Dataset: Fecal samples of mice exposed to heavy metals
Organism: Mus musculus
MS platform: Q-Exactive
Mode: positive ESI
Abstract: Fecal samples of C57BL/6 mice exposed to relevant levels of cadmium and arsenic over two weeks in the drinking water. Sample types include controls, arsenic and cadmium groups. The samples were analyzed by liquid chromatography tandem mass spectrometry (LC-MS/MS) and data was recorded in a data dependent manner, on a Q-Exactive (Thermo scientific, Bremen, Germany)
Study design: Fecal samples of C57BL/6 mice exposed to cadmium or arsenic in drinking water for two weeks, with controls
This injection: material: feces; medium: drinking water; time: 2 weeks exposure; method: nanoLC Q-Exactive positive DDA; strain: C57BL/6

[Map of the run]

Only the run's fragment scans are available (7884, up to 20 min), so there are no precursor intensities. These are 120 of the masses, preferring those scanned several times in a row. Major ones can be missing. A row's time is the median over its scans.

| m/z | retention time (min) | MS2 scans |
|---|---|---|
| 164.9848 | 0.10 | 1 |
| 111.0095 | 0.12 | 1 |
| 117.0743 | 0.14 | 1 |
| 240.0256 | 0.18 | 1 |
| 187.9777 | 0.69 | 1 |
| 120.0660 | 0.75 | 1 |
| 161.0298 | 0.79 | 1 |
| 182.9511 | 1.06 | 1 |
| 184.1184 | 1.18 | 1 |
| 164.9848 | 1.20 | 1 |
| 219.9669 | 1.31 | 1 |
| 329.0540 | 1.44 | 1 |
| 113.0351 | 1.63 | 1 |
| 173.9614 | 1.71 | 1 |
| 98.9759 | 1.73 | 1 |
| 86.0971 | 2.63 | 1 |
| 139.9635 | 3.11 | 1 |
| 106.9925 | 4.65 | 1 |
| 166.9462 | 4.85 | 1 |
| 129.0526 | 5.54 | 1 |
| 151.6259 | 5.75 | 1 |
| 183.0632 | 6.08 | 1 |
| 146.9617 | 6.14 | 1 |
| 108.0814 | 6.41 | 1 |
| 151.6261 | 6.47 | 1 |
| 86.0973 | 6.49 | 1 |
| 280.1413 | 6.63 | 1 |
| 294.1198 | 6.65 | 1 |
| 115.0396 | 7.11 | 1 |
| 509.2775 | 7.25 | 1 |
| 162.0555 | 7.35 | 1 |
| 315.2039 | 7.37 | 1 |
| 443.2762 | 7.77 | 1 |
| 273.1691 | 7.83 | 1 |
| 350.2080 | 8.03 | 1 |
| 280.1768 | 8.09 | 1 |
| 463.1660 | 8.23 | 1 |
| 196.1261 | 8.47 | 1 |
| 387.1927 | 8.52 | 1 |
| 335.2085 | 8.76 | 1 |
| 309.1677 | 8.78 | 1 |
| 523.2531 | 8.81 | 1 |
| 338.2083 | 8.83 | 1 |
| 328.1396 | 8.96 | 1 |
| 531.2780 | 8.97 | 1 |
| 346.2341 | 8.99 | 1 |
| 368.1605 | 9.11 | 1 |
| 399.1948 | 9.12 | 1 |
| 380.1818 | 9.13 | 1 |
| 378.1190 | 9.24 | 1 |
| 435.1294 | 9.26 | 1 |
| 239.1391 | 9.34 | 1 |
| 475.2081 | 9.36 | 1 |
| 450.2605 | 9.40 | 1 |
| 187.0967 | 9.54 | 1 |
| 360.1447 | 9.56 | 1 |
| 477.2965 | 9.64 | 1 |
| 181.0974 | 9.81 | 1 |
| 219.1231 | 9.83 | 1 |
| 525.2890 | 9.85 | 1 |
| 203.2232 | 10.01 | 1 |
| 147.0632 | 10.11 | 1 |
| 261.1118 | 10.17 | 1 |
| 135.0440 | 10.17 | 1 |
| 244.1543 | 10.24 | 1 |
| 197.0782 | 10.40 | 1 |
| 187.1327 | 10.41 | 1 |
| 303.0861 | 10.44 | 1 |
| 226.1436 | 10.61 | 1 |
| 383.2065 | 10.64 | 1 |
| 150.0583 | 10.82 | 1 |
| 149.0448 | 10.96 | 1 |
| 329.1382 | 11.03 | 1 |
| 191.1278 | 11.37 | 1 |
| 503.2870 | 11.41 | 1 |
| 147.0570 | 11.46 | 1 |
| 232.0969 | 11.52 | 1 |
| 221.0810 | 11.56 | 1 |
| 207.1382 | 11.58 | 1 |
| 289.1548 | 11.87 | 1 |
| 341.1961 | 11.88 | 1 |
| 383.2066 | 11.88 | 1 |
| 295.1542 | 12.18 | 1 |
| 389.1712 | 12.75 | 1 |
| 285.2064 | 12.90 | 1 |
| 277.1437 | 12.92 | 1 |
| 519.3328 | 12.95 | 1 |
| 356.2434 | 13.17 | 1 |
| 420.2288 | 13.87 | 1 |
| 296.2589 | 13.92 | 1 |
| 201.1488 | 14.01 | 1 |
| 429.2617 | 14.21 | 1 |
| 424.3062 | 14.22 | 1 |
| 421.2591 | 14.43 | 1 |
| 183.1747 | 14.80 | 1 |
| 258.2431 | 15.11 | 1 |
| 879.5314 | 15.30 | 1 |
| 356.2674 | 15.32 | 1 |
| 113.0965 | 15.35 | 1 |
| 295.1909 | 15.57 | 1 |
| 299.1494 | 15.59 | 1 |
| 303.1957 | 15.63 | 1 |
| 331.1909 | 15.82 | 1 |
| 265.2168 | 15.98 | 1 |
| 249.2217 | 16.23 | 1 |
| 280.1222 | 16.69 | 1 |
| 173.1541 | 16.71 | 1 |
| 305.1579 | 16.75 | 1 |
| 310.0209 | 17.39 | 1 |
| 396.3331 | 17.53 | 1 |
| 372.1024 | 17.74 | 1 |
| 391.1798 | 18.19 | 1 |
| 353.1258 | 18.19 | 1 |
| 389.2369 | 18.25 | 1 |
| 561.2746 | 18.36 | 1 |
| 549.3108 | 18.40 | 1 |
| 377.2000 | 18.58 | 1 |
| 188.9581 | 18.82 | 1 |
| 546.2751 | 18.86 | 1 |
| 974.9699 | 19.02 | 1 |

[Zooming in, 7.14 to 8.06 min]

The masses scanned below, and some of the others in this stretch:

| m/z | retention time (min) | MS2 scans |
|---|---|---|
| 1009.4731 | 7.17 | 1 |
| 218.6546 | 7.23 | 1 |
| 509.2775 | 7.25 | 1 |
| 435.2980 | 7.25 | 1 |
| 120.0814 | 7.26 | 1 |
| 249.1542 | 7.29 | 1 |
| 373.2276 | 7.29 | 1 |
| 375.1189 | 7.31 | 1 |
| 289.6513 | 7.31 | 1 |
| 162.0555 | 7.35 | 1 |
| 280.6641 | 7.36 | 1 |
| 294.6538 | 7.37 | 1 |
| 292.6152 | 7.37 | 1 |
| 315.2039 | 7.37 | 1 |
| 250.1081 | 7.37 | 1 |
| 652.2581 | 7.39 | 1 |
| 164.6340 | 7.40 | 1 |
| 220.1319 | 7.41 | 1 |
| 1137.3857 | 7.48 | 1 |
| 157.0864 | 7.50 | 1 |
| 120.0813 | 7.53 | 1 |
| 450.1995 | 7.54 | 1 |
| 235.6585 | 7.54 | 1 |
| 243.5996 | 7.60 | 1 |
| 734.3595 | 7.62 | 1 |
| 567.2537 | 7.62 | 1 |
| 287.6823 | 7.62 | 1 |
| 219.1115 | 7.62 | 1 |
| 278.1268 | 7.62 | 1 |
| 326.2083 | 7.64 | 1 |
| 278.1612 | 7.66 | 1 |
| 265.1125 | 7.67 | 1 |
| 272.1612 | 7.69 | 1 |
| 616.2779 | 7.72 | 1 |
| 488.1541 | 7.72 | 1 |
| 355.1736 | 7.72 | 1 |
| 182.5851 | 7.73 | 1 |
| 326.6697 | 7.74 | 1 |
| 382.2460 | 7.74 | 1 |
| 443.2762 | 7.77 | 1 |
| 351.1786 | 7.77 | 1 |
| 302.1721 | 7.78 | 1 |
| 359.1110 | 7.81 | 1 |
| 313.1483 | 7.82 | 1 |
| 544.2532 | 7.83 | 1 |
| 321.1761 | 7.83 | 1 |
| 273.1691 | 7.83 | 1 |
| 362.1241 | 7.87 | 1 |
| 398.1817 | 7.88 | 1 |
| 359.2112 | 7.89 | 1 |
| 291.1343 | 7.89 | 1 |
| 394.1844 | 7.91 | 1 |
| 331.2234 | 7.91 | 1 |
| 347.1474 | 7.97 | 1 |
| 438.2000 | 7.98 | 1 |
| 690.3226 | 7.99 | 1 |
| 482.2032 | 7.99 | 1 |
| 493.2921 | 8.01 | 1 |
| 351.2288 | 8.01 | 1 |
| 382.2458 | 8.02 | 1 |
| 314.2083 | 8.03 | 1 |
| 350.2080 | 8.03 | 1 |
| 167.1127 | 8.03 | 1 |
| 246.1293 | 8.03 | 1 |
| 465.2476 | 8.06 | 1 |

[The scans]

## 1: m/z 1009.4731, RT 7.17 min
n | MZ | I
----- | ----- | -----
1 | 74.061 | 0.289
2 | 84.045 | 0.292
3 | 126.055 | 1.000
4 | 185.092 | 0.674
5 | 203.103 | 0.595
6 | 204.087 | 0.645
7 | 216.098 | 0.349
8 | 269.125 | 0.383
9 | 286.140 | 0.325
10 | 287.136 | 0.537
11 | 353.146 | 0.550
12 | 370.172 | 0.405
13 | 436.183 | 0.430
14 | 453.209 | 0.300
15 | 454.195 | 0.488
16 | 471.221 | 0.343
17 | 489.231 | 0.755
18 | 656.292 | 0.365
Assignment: Fragments with one fitting formula: 84.045 C4H6NO+, 74.061 C3H8NO+. Commonly read as 84.045 (glutamate or glutamine fragment), though other structures fit.

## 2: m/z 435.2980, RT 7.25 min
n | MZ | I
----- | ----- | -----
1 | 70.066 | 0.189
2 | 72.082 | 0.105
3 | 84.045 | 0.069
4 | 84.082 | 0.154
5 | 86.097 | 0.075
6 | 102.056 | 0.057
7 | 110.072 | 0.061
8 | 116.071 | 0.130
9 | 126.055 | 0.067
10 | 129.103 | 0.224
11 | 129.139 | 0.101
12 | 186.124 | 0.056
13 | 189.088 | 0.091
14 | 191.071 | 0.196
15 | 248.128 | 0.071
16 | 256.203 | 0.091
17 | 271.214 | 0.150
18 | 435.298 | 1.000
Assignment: Fragment formulas: 191.071 C11H11O3+, 129.103 C6H13N2O+, 84.082 C5H10N+, 70.066 C4H8N+. C23H39N4O4+ fits the precursor's mass; [M+H]+ of C23H38N4O4. Structure not assigned.

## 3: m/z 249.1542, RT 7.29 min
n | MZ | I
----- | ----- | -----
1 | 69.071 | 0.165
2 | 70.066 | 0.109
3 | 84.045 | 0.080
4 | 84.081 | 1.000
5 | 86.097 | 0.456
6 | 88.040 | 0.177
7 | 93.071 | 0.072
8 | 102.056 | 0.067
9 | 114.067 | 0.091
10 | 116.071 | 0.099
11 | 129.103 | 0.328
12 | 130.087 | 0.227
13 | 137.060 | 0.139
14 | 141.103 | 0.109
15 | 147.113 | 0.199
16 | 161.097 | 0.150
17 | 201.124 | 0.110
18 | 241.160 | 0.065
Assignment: Fragments with one fitting formula: 147.113 C6H15N2O2+, 116.071 C5H10NO2+, 69.071 C5H9+.

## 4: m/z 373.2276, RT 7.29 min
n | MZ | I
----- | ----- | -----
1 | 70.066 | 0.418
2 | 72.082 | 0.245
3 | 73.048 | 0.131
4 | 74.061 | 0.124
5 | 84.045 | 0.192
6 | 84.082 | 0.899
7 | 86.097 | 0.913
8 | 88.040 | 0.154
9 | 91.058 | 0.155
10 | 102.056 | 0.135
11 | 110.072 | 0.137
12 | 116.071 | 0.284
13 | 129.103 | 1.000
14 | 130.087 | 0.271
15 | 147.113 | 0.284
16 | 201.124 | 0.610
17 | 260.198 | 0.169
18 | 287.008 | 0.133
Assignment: Fragments with one fitting formula: 147.113 C6H15N2O2+, 116.071 C5H10NO2+, 86.097 C5H12N+, 84.082 C5H10N+, 70.066 C4H8N+. Commonly read as 86.097 (leucine or isoleucine immonium), 84.082 (lysine or pipecolate immonium), 70.066 (proline immonium), though other structures fit. Formula candidates: C17H33N4O3S+ 0.21.

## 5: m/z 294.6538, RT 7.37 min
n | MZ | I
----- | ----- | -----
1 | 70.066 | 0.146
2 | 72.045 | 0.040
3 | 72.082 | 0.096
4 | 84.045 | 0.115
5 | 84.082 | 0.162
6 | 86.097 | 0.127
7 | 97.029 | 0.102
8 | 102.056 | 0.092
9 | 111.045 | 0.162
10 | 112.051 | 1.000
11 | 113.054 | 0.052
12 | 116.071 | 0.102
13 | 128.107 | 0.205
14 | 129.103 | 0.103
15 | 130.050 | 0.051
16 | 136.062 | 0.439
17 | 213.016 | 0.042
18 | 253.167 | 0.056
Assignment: Fragments with one fitting formula: 86.097 C5H12N+, 84.082 C5H10N+, 84.045 C4H6NO+, 72.082 C4H10N+, 70.066 C4H8N+. Commonly read as 84.082 (lysine or pipecolate immonium), though other structures fit.

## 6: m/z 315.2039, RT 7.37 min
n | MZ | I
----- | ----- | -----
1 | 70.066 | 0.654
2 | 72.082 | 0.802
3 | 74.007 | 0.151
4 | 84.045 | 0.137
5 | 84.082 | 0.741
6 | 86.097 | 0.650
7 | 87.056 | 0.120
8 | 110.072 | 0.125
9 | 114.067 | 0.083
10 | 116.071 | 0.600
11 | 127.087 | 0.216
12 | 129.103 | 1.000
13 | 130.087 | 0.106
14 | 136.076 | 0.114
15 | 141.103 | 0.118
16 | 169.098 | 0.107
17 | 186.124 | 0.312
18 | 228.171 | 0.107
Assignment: Ion formula probably C14H27N4O4+. The call may need more than this one scan.

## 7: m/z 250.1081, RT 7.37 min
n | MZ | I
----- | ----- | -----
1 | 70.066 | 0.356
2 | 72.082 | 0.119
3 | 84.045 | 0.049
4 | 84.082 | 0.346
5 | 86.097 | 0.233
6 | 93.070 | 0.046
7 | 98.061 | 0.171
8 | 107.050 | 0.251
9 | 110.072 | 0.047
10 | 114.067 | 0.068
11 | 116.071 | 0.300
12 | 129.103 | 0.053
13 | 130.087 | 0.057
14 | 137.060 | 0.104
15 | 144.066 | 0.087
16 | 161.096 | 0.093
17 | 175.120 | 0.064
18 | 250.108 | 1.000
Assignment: Peaks explained: 116.071 C5H10NO2+, 107.050 C7H7O+, 84.082 C5H10N+, 70.066 C4H8N+. Ion formula probably C13H16NO4+.

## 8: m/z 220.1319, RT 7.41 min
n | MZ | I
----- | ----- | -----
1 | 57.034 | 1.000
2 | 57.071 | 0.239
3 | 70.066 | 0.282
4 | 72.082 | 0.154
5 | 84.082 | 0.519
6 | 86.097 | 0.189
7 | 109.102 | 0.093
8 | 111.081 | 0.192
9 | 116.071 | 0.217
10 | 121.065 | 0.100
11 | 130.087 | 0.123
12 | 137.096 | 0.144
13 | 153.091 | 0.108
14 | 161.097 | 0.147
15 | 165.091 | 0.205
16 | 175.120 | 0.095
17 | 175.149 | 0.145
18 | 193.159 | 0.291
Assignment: Fragments with one fitting formula: 116.071 C5H10NO2+, 84.082 C5H10N+, 70.066 C4H8N+, 57.071 C4H9+, 57.034 C3H5O+. Commonly read as 84.082 (lysine or pipecolate immonium), 70.066 (proline immonium), though other structures fit.

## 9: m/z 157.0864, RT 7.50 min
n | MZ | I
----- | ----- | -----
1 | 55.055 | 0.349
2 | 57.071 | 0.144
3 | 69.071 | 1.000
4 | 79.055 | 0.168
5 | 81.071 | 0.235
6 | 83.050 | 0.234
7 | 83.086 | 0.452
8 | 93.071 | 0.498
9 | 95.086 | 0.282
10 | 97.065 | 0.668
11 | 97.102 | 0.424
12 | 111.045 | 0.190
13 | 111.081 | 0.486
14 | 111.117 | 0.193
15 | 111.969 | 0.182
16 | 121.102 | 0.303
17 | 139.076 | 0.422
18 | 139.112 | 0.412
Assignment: Composition C8H13O3+; not identified further.

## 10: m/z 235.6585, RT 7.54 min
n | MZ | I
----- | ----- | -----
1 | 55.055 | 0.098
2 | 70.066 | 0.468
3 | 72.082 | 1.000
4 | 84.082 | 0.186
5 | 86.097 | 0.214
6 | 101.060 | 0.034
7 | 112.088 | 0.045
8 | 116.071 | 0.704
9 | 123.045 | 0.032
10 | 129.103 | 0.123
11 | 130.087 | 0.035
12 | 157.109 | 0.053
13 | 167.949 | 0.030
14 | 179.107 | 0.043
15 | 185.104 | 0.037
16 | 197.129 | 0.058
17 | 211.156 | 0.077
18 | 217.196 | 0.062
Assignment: No confident match or formula.

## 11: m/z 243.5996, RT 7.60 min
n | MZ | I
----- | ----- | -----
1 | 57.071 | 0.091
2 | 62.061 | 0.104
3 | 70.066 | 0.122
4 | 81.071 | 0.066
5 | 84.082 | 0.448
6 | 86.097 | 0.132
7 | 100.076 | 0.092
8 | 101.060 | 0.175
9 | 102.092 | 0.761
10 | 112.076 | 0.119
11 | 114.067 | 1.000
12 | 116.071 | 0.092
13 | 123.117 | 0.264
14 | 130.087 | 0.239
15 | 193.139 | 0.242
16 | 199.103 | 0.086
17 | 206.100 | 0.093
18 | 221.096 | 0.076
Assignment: Unassigned.

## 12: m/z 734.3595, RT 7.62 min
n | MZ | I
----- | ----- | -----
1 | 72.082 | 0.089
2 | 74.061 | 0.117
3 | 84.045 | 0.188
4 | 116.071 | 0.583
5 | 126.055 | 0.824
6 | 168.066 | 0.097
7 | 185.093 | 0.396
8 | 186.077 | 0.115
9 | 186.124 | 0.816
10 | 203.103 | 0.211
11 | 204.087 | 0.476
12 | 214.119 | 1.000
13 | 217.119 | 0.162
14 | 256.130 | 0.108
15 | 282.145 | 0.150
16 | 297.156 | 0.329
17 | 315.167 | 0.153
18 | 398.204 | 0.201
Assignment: Fragments: 214.119 C9H16N3O3+, 204.087 C8H14NO5+, 186.124 C8H16N3O2+, 185.093 C8H13N2O3+, 126.055 C6H8NO2+, 116.071 C5H10NO2+. Likely formula C30H51N7O14 ([M+H]+, ion C30H52N7O14+). Likely class: Carboxylic acids and derivatives.

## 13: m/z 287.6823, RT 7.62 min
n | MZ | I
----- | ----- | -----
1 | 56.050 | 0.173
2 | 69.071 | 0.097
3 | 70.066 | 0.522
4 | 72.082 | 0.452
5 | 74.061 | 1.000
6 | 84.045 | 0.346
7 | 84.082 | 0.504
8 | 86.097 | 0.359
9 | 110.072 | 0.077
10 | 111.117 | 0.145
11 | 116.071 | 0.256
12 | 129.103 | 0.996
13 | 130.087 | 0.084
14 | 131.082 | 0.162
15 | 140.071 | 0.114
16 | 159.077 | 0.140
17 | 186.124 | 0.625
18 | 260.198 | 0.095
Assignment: Fragments with one fitting formula: 86.097 C5H12N+, 84.082 C5H10N+, 74.061 C3H8NO+, 72.082 C4H10N+, 70.066 C4H8N+. Commonly read as 86.097 (leucine or isoleucine immonium), 84.082 (lysine or pipecolate immonium), 70.066 (proline immonium), though other structures fit.

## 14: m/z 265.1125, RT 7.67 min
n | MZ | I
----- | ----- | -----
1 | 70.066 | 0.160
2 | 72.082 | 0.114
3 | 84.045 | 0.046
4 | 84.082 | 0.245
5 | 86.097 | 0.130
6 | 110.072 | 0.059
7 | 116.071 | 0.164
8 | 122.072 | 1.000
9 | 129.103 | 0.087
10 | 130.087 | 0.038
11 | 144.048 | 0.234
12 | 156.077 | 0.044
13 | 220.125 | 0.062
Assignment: Composition C12H17N4OS+; not identified further. Likely class: Diazines.

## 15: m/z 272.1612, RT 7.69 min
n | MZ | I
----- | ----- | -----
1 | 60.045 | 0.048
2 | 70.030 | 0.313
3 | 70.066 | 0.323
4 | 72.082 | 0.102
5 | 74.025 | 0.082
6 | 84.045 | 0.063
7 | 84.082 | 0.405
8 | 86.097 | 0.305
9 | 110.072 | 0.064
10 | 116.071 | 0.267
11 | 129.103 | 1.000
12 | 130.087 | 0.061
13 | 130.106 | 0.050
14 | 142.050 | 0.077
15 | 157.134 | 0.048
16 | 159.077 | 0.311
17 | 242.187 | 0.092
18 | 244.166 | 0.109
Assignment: Likely formula C12H21N3O4 ([M+H]+, ion C12H22N3O4+).
Possible structures for C12H21N3O4 [M+H]+ (probability): Gly-Val-Pro, CC(C)C(NC(=O)CN)C(=O)N1CCCC1C(=O)O: 8%; CCC(C)C(NC(N)=O)C(=O)N1CCCC1C(=O)O (in silico): 3%; not listed: 89%

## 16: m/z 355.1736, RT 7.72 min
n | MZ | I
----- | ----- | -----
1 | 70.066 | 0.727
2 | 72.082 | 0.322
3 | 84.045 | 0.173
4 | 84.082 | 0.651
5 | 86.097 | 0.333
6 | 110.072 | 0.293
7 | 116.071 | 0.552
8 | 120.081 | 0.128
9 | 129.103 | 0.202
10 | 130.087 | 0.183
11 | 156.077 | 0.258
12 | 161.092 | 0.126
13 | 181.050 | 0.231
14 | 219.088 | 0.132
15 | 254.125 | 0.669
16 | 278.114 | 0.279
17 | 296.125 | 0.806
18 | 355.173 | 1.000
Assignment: Fragments with one fitting formula: 116.071 C5H10NO2+, 86.097 C5H12N+, 84.082 C5H10N+, 72.082 C4H10N+, 70.066 C4H8N+. Commonly read as 84.082 (lysine or pipecolate immonium), 70.066 (proline immonium), though other structures fit. Formula candidates: C14H23N6O5+ 0.13.

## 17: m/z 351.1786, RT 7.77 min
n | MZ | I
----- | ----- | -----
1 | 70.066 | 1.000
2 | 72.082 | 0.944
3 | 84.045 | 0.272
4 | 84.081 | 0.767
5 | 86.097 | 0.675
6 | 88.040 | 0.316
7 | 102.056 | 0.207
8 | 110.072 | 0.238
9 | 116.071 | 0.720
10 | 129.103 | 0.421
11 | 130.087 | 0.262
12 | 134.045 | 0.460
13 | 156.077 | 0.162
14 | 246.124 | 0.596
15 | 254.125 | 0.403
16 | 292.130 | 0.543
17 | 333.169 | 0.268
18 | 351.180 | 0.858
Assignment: Mass differences fit H2O to 333.169. Fragments with one fitting formula: 116.071 C5H10NO2+, 86.097 C5H12N+, 84.081 C5H10N+, 72.082 C4H10N+, 70.066 C4H8N+. Commonly read as 86.097 (leucine or isoleucine immonium), 84.081 (lysine or pipecolate immonium), 70.066 (proline immonium), though other structures fit. Formula candidates: C15H23N6O4+ 0.48.

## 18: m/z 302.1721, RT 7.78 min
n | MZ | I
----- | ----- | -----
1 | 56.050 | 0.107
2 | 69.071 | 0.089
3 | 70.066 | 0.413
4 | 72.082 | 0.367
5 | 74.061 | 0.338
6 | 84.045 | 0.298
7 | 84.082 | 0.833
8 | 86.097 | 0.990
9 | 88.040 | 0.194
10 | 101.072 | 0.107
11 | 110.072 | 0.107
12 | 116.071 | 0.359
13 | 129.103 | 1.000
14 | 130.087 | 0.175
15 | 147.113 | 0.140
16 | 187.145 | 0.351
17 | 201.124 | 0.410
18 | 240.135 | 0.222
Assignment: Composition C13H24N3O5+; not identified further.

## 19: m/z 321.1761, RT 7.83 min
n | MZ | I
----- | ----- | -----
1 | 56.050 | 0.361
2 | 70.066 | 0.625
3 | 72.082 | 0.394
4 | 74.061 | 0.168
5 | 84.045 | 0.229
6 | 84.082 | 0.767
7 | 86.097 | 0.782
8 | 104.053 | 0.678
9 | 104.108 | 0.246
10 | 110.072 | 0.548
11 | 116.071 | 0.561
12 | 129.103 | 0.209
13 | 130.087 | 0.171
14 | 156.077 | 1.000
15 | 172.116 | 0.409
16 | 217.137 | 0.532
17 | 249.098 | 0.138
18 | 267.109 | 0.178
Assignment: Fragments with one fitting formula: 156.077 C6H10N3O2+, 116.071 C5H10NO2+, 86.097 C5H12N+, 84.082 C5H10N+, 70.066 C4H8N+. Commonly read as 84.082 (lysine or pipecolate immonium), 70.066 (proline immonium), though other structures fit.

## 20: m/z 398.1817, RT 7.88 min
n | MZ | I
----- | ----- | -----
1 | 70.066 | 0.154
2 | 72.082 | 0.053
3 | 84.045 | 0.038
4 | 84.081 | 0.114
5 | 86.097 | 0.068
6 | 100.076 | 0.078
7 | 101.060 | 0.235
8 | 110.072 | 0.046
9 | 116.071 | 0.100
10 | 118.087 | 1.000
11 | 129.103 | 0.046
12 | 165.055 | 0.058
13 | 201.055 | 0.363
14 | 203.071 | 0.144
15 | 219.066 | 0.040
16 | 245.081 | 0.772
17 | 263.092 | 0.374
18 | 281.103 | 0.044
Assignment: Assigned product ions: 263.092 C14H15O5+, 201.055 C12H9O3+. Ion formula probably C19H28NO8+.

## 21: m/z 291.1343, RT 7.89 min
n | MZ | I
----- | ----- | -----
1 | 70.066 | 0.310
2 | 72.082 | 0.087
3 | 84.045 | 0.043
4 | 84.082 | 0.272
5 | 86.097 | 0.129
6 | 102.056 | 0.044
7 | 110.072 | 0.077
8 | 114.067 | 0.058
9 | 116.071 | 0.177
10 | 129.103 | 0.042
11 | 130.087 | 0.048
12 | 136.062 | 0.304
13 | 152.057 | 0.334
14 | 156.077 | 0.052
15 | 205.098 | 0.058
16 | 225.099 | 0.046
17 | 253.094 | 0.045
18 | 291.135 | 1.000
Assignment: Assigned ions: 116.071 C5H10NO2+, 86.097 C5H12N+, 84.082 C5H10N+, 70.066 C4H8N+. Ion formula probably C15H19N2O4+.

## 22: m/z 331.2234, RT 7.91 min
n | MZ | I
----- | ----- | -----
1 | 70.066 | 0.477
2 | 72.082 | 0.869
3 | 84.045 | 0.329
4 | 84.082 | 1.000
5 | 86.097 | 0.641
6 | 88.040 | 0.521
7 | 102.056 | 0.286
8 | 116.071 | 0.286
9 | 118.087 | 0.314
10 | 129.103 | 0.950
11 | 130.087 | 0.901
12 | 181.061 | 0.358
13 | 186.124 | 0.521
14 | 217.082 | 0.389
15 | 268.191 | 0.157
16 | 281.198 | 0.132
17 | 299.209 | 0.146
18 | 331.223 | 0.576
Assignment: Fragment formulas: 129.103 C6H13N2O+, 84.082 C5H10N+. Ion formula probably C16H31N2O5+. Likely class: Carboxylic acids and derivatives.

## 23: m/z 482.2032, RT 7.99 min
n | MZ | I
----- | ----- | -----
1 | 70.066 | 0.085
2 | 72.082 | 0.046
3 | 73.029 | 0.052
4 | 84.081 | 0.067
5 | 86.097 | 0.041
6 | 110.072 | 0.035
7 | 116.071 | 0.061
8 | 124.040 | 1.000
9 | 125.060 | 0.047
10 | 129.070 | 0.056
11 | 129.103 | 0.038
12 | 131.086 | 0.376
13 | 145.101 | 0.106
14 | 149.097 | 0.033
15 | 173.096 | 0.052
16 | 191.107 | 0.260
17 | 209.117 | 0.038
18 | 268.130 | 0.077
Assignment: Likely formula C23H31NO10 ([M+H]+, ion C23H32NO10+).

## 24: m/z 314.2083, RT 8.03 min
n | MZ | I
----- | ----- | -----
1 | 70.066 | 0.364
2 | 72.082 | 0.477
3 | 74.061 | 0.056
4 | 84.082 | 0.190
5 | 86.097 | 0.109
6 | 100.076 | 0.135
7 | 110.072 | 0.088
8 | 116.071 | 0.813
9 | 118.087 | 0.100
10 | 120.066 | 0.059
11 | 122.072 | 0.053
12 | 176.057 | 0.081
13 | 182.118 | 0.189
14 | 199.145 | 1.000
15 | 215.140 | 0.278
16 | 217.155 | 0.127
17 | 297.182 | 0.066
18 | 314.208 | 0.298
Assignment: Fragment formulas: 199.145 C10H19N2O2+, 116.071 C5H10NO2+. Likely formula C15H27N3O4 ([M+H]+, ion C15H28N3O4+).

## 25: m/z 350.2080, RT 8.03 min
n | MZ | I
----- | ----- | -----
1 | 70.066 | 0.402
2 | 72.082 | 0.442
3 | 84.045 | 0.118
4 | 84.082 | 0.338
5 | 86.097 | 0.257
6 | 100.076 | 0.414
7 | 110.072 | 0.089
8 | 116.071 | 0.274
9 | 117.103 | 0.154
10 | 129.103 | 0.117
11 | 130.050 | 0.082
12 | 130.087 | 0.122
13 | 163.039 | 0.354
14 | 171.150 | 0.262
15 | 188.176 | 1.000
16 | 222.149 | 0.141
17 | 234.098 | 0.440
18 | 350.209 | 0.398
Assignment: Likely formula C18H27N3O4 ([M+H]+, ion C18H28N3O4+).
Possible structures for C18H27N3O4 [M+H]+ (probability): CC(=O)NCCCNCCCCNC(=O)C=Cc1ccc(O)c(O)c1 (in silico): 13%; not listed: 87%

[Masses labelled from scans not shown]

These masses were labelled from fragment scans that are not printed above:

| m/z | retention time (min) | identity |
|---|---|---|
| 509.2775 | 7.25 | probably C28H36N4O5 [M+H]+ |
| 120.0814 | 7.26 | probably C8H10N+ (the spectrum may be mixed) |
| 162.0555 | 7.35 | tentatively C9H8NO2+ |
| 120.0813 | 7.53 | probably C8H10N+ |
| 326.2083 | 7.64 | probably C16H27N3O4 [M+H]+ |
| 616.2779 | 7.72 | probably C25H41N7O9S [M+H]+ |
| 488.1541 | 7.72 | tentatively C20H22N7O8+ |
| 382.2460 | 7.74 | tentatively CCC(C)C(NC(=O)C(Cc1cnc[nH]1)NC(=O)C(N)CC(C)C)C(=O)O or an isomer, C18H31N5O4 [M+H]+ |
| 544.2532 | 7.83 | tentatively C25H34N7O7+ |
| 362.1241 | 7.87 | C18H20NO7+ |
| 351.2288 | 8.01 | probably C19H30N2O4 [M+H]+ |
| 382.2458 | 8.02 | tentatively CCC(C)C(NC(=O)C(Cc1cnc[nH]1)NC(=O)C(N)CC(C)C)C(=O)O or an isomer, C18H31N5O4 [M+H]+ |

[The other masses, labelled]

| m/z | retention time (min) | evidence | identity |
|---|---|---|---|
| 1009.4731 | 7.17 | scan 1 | unknown |
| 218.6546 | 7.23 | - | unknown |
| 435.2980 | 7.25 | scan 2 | probably C23H38N4O4 [M+H]+ |
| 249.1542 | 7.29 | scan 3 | unknown |
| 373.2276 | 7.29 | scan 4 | unknown |
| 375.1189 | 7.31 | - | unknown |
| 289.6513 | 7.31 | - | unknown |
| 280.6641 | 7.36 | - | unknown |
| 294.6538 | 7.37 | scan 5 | unknown |
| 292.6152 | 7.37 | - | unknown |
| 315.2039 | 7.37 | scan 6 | tentatively C14H27N4O4+ |
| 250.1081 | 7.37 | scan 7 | tentatively C13H16NO4+ |
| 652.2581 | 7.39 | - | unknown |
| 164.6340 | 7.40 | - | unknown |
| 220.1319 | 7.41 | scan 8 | unknown |
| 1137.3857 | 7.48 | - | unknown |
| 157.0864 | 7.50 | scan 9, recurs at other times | C8H13O3+ (perhaps background, or a peak's tail) |
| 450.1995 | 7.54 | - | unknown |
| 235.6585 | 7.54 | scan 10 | unknown |
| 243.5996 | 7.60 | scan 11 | unknown |
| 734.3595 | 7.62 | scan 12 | probably C30H51N7O14 [M+H]+ |
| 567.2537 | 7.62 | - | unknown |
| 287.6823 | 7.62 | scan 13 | unknown |
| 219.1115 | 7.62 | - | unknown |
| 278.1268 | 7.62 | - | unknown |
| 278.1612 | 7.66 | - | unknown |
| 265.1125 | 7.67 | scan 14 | C12H17N4OS+ |
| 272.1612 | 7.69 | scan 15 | probably C12H21N3O4 [M+H]+ |
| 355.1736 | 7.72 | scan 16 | unknown |
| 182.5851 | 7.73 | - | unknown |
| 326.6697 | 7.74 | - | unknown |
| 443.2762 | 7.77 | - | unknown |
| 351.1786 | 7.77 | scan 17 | unknown |
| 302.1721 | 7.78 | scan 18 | C13H24N3O5+ |
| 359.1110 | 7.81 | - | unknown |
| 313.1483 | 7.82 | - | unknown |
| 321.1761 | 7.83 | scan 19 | unknown |
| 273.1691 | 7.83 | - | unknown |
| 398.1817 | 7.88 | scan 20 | tentatively C19H28NO8+ |
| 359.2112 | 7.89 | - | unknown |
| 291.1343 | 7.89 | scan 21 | tentatively C15H19N2O4+ |
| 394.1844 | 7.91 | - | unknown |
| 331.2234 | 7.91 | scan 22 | tentatively C16H31N2O5+ |
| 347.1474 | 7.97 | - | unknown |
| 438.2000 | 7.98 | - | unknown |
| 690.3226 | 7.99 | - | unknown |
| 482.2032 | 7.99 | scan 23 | probably C23H31NO10 [M+H]+ |
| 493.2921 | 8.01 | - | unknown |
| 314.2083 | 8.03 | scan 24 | probably C15H27N3O4 [M+H]+ |
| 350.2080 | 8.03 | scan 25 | probably C18H27N3O4 [M+H]+ |
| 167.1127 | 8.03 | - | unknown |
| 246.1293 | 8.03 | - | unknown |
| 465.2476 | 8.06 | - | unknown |